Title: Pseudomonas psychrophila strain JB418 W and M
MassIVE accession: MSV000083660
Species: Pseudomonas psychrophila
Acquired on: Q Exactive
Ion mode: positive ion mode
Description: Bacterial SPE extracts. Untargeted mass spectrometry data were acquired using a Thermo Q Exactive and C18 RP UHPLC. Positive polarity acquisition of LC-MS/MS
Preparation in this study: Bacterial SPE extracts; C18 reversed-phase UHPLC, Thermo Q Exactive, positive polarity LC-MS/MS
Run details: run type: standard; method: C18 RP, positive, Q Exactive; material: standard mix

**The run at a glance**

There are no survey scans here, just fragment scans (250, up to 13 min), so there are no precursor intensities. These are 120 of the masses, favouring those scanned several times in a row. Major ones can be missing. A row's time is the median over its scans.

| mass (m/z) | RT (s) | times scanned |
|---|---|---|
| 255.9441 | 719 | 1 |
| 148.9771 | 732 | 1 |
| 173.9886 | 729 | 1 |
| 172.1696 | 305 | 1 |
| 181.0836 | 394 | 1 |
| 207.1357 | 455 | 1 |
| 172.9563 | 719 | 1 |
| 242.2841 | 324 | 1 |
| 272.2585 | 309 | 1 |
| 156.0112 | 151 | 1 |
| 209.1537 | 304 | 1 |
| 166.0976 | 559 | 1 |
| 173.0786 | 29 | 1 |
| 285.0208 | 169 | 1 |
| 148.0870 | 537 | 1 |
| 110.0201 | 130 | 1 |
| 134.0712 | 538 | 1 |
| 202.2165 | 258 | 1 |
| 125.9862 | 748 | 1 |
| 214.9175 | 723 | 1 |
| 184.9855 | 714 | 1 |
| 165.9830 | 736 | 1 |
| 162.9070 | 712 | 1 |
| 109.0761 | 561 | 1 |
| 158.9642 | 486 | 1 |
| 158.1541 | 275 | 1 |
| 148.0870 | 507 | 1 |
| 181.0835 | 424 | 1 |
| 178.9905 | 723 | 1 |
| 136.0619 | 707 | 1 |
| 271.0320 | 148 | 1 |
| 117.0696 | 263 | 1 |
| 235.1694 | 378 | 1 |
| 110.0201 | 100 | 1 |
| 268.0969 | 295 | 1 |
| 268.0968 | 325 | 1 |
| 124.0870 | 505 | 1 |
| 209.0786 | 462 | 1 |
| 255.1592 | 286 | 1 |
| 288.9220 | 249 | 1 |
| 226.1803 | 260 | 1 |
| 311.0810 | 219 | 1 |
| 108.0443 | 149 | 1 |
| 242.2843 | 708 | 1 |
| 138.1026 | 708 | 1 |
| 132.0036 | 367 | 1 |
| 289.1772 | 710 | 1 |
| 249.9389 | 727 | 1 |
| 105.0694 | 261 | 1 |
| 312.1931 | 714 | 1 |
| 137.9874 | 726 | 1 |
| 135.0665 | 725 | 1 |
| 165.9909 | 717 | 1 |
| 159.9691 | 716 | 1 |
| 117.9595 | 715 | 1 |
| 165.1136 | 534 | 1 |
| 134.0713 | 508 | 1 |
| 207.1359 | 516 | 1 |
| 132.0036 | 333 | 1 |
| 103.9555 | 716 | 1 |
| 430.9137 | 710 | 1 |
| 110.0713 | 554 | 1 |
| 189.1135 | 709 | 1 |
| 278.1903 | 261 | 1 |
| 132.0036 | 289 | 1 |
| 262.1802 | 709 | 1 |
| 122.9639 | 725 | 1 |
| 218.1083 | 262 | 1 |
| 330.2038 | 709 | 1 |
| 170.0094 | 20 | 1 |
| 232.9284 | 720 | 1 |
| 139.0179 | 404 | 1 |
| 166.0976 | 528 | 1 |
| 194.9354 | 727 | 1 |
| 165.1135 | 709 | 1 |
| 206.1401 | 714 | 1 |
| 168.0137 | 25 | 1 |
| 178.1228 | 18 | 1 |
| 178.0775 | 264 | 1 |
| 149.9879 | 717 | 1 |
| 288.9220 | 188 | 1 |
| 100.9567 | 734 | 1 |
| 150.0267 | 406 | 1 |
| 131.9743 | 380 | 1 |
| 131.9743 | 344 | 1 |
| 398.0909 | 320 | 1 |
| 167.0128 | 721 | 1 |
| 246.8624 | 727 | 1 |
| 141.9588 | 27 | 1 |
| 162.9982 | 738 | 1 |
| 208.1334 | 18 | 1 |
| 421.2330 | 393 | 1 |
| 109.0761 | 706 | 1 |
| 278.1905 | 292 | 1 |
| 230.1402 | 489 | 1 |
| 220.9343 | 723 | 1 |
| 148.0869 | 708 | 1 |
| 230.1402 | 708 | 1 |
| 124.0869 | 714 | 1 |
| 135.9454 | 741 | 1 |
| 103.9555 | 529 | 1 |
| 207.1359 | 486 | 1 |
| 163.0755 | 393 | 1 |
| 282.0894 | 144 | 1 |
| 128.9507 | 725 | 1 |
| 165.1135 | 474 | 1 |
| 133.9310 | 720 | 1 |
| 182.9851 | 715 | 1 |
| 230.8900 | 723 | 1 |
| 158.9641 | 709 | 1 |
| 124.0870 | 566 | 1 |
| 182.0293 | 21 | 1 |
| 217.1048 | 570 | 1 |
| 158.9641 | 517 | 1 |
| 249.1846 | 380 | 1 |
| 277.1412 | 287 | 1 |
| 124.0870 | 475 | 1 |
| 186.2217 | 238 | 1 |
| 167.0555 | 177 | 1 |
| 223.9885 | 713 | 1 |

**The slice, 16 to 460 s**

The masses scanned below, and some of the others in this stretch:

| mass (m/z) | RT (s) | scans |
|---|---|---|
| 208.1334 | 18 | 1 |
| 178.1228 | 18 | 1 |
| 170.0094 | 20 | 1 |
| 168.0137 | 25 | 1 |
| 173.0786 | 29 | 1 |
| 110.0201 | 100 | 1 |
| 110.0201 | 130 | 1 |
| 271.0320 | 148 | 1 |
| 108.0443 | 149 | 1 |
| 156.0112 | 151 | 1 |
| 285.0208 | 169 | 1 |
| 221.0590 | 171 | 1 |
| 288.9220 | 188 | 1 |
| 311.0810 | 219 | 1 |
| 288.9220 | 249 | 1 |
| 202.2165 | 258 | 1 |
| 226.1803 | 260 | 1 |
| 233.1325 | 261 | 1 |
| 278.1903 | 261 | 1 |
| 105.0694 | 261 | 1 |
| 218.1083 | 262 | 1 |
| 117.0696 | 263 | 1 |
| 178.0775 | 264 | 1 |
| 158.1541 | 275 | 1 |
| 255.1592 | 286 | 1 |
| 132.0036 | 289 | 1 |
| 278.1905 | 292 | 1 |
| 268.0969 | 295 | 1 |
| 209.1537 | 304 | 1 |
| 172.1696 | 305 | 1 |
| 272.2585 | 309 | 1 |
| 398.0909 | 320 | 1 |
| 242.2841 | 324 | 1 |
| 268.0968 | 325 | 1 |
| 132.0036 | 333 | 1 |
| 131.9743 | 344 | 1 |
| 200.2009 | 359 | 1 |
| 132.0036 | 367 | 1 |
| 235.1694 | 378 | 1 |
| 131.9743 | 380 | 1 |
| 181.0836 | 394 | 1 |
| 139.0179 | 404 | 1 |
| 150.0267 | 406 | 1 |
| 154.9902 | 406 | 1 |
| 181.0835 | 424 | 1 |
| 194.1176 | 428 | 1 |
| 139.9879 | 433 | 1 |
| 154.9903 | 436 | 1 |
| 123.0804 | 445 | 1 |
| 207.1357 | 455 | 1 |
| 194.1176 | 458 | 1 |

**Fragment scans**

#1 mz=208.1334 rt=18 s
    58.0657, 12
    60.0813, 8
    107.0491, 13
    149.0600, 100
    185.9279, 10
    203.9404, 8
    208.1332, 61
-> Composition C12H18NO2+; not identified further.
Fragment ions:
  58.0657: C3H8N+
  60.0813: C3H10N+
  107.0491: C7H7O+
  149.0600: C9H9O2+ loss of C3H9N
  208.1332: C12H18NO2+ precursor

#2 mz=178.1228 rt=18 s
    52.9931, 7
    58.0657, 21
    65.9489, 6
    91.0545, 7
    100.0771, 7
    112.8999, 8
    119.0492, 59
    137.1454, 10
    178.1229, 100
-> Composition C11H16NO+; not identified further.
Fragment ions:
  58.0657: C3H8N+
  91.0545: C7H7+ loss of C4H9NO
  119.0492: C8H7O+ loss of C3H9N
  178.1229: C11H16NO+ precursor
Possible structures for C11H16NO [M]+ (probability):
  (3-formylphenyl)methyl-trimethylazanium, C[N+](C)(C)Cc1cccc(C=O)c1 (34%)
  (2-formylphenyl)methyl-trimethylazanium, C[N+](C)(C)Cc1ccccc1C=O (27%)
  trimethyl(phenacyl)azanium, C[N+](C)(C)CC(=O)c1ccccc1 (16%)
  (4-formylphenyl)methyl-trimethylazanium, C[N+](C)(C)Cc1ccc(C=O)cc1 (4%)
  not listed (19%)

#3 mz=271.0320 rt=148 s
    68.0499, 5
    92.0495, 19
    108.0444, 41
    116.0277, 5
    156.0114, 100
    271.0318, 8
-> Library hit: sulfamethizole; C9H10N4O2S2; [M+H]+; Cc1nnc(NS(=O)(=O)c2ccc(N)cc2)s1. Belongs to Benzenoids / Benzene and substituted derivatives.
Fragment ions:
  68.0499: C4H6N+
  92.0495: C6H6N+ (*c1ccc(N)cc1)
  108.0444: C6H6NO+
  116.0277: C3H6N3S+
  156.0114: C6H6NO2S+ (*S(=O)(=O)c1ccc(N)cc1)
  271.0318: C9H11N4O2S2+ precursor

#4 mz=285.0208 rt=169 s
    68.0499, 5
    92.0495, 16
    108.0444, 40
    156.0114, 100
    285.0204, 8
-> Sulfachloropyridazine, C10H9ClN4O2S, [M+H]+, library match (level 2). SMILES Nc1ccc(S(=O)(=O)Nc2ccc(Cl)nn2)cc1 The isomer Sulfaclozine (Nc1ccc(S(=O)(=O)Nc2cncc(Cl)n2)cc1) fits about as well. Compound class: Benzenoids / Benzene and substituted derivatives.
Fragment ions:
  68.0499: C4H6N+
  92.0495: C6H6N+
  108.0444: C6H6NO+
  156.0114: C6H6NO2S+
  285.0204: C10H10ClN4O2S+ precursor

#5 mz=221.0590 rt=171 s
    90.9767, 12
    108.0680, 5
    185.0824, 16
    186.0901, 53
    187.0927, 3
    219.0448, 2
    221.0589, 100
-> C10H10ClN4+; most likely C10H9ClN4 as [M+H]+. No structure assigned.
Fragment ions:
  108.0680: C6H8N2+•
  185.0824: C10H9N4+ loss of HCl
  186.0901: C10H10N4+•
  221.0589: C10H10ClN4+ precursor
Possible structures for C10H9ClN4 [M+H]+ (probability):
  4-N-(6-chloropyridazin-3-yl)benzene-1,4-diamine, Nc1ccc(Nc2ccc(Cl)nn2)cc1 (29%)
  4-N-(5-chloropyrimidin-2-yl)benzene-1,4-diamine, Nc1ccc(Nc2ncc(Cl)cn2)cc1 (4%)
  Nc1ccc(Nc2nccc(Cl)n2)cc1 (in silico) (3%)
  not listed (64%)

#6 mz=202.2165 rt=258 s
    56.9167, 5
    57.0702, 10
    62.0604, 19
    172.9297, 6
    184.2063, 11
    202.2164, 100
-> Composition C12H28NO+; not identified further.
Fragment ions:
  57.0702: C4H9+
  62.0604: C2H8NO+
  184.2063: C12H26N+ loss of H2O
  202.2164: C12H28NO+ precursor

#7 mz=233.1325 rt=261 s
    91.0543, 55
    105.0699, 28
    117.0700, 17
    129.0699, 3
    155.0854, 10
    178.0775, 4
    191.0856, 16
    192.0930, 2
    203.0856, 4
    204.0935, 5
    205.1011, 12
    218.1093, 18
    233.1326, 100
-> Composition C18H17+; not identified further.
Fragment ions:
  91.0543: C7H7+
  105.0699: C8H9+
  117.0700: C9H9+
  129.0699: C10H9+
  155.0854: C12H11+ loss of C6H6
  191.0856: C15H11+ loss of C3H6
  203.0856: C16H11+ loss of C2H6
  205.1011: C16H13+ loss of C2H4
  218.1093: C17H14+•
  233.1326: C18H17+ precursor

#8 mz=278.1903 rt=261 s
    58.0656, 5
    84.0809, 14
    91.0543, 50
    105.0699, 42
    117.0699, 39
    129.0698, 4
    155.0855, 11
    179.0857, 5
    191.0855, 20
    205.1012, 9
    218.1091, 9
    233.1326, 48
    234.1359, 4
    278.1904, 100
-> Amitriptyline, C20H23N, [M+H]+, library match (level 2). SMILES c1ccc2c(c1)C(=CCCN(C)C)c1ccccc1CC2. Compound class: Benzenoids > Dibenzocycloheptenes.
Fragment ions:
  58.0656: C3H8N+ dimethyliminium
  84.0809: C5H10N+
  91.0543: C7H7+ benzyl/tropylium
  105.0699: C8H9+
  117.0699: C9H9+
  129.0698: C10H9+
  155.0855: C12H11+
  179.0857: C14H11+ loss of C6H13N
  191.0855: C15H11+ loss of C5H13N
  205.1012: C16H13+ (*C=C1c2ccccc2CCc2ccccc21)
  218.1091: C17H14+•
  233.1326: C18H17+ loss of C2H7N
  278.1904: C20H24N+ precursor

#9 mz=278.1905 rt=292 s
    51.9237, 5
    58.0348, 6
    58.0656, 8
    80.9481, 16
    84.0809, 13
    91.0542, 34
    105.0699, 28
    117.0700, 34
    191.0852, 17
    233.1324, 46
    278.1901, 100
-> Composition C20H24N+; not identified further. Class: Dibenzocycloheptenes.
Fragment ions:
  58.0656: C3H8N+
  84.0809: C5H10N+
  91.0542: C7H7+
  105.0699: C8H9+
  117.0700: C9H9+
  191.0852: C15H11+ loss of C5H13N
  233.1324: C18H17+ loss of C2H7N
  278.1901: C20H24N+ precursor

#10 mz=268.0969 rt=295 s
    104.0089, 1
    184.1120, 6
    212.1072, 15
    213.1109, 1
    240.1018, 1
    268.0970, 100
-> Composition C16H14NO3+; not identified further. Class: Coumarins and derivatives.
Fragment ions:
  184.1120: C13H14N+ loss of C3O3
  212.1072: C14H14NO+ loss of C2O2
  240.1018: C15H14NO2+ loss of CO
  268.0970: C16H14NO3+ precursor

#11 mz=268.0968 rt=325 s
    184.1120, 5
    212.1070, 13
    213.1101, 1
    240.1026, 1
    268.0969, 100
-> Composition C16H14NO3+; not identified further. Class: Coumarins and derivatives.
Fragment ions:
  184.1120: C13H14N+ loss of C3O3
  212.1070: C14H14NO+ loss of C2O2
  240.1026: C15H14NO2+ loss of CO
  268.0969: C16H14NO3+ precursor

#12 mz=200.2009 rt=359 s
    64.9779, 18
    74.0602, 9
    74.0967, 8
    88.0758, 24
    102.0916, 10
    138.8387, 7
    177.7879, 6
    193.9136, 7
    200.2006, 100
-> C12H26NO+; most likely C12H25NO as [M+H]+. No structure assigned.
Fragment ions:
  74.0602: C3H8NO+
  74.0967: C4H12N+
  88.0758: C4H10NO+
  102.0916: C5H12NO+ loss of C7H14
  200.2006: C12H26NO+ precursor
Possible structures for C12H25NO [M+H]+ (probability):
  Dodecanamide, CCCCCCCCCCCC(N)=O (46%)
  N-decylacetamide, CCCCCCCCCCNC(C)=O (5%)
  not listed (49%)

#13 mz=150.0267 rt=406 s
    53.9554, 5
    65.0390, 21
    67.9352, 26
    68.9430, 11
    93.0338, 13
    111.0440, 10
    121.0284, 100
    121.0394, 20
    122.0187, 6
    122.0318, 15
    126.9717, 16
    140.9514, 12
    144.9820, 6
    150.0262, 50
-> Best ion formula, uncertain: C8H5O3+. What was isolated is the M+1 isotope of that ion.

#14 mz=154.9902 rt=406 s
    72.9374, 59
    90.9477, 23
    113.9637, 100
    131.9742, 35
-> Reads as inorganic or metal-containing ion.

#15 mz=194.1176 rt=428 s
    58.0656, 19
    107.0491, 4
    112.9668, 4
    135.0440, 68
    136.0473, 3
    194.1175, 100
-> Tentatively (4-carboxyphenyl)methyl-trimethylazanium, C[N+](C)(C)Cc1ccc(C(=O)O)cc1 (C11H16NO2, [M]+).
Fragment ions:
  58.0656: C3H8N+
  107.0491: C7H7O+ loss of C4H9NO
  135.0440: C8H7O2+ loss of C3H9N
  194.1175: C11H16NO2+ precursor
Possible structures for C11H16NO2 [M]+ (probability):
  (4-carboxyphenyl)methyl-trimethylazanium, C[N+](C)(C)Cc1ccc(C(=O)O)cc1 (57%)
  (3-carboxyphenyl)methyl-trimethylazanium, C[N+](C)(C)Cc1cccc(C(=O)O)c1 (6%)
  not listed (37%)

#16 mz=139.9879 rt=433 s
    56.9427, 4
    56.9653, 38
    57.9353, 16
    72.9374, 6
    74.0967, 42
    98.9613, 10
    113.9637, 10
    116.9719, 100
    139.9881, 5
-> Reads as inorganic or metal-containing ion.

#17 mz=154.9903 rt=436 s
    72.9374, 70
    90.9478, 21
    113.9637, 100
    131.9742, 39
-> Reads as inorganic or metal-containing ion.

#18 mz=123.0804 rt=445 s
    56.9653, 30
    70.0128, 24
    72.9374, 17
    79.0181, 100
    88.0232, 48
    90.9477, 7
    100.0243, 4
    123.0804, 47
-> C8H11O+; most likely C8H10O as [M+H]+. No structure assigned.

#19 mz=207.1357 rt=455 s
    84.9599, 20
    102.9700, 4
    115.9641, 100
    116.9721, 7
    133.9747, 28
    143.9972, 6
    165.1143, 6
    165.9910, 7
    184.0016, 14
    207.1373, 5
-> Best ion formula, uncertain: C11H20NaO2+. Another ion of the same compound would help confirm this. Much of the strong signal is not assigned to this ion.

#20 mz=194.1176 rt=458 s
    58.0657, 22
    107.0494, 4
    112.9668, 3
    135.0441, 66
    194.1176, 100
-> Tentatively (4-carboxyphenyl)methyl-trimethylazanium, C[N+](C)(C)Cc1ccc(C(=O)O)cc1 (C11H16NO2, [M]+).
Fragment ions:
  58.0657: C3H8N+
  107.0494: C7H7O+ loss of C4H9NO
  135.0441: C8H7O2+ loss of C3H9N
  194.1176: C11H16NO2+ precursor
Possible structures for C11H16NO2 [M]+ (probability):
  (4-carboxyphenyl)methyl-trimethylazanium, C[N+](C)(C)Cc1ccc(C(=O)O)cc1 (58%)
  (3-carboxyphenyl)methyl-trimethylazanium, C[N+](C)(C)Cc1cccc(C(=O)O)c1 (6%)
  not listed (36%)

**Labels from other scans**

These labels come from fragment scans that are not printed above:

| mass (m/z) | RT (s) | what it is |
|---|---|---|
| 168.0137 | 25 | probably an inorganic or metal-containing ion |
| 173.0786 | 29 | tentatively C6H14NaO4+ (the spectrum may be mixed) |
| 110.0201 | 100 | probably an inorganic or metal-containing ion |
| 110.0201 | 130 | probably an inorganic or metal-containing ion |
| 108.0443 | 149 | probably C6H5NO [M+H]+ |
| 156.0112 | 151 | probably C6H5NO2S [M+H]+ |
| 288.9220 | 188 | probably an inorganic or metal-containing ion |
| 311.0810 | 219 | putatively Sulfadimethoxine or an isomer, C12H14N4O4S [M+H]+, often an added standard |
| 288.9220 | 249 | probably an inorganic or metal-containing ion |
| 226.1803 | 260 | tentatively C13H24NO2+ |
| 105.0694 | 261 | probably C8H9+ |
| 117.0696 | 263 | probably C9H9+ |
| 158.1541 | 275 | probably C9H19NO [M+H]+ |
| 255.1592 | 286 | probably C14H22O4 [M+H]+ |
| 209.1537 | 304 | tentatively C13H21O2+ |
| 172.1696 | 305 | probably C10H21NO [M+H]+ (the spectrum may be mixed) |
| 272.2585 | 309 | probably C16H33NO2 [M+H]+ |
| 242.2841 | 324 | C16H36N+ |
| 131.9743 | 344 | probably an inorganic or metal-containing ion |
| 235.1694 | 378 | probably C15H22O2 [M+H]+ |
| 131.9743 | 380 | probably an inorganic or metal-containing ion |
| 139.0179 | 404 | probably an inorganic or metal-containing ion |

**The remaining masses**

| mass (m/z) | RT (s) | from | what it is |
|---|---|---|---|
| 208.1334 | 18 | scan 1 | C12H18NO2+ |
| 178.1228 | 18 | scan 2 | C11H16NO+ |
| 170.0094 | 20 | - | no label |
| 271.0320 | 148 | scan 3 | putatively sulfamethizole, C9H10N4O2S2 [M+H]+, often an added standard |
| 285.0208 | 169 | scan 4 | putatively Sulfachloropyridazine or an isomer, C10H9ClN4O2S [M+H]+, often an added standard |
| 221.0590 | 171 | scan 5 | probably C10H9ClN4 [M+H]+ |
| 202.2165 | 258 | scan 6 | C12H28NO+ |
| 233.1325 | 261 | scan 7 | C18H17+ |
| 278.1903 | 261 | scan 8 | putatively Amitriptyline, C20H23N [M+H]+ |
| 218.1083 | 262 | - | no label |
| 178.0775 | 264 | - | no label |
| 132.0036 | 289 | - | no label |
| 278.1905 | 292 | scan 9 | C20H24N+ |
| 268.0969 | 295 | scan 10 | C16H14NO3+ |
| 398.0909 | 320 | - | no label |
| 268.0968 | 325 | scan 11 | C16H14NO3+ |
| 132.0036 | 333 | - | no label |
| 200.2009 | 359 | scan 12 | probably C12H25NO [M+H]+ |
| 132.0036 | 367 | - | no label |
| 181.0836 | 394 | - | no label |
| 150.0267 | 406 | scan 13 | perhaps an isotope peak of C8H5O3+ |
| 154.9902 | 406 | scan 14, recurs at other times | probably an inorganic or metal-containing ion (perhaps background, or a peak's tail) |
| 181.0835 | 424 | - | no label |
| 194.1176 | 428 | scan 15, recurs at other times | tentatively (4-carboxyphenyl)methyl-trimethylazanium, C11H16NO2 [M]+, usually a lab contaminant (perhaps background, or a peak's tail) |
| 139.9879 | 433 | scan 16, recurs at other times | probably an inorganic or metal-containing ion (perhaps background, or a peak's tail) |
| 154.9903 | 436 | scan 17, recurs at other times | probably an inorganic or metal-containing ion (perhaps background, or a peak's tail) |
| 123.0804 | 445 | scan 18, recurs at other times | probably C8H10O [M+H]+ (perhaps background, or a peak's tail) |
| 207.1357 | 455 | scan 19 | tentatively C11H20NaO2+ (the spectrum may be mixed) |
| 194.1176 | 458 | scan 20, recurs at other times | tentatively (4-carboxyphenyl)methyl-trimethylazanium, C11H16NO2 [M]+, usually a lab contaminant (perhaps background, or a peak's tail) |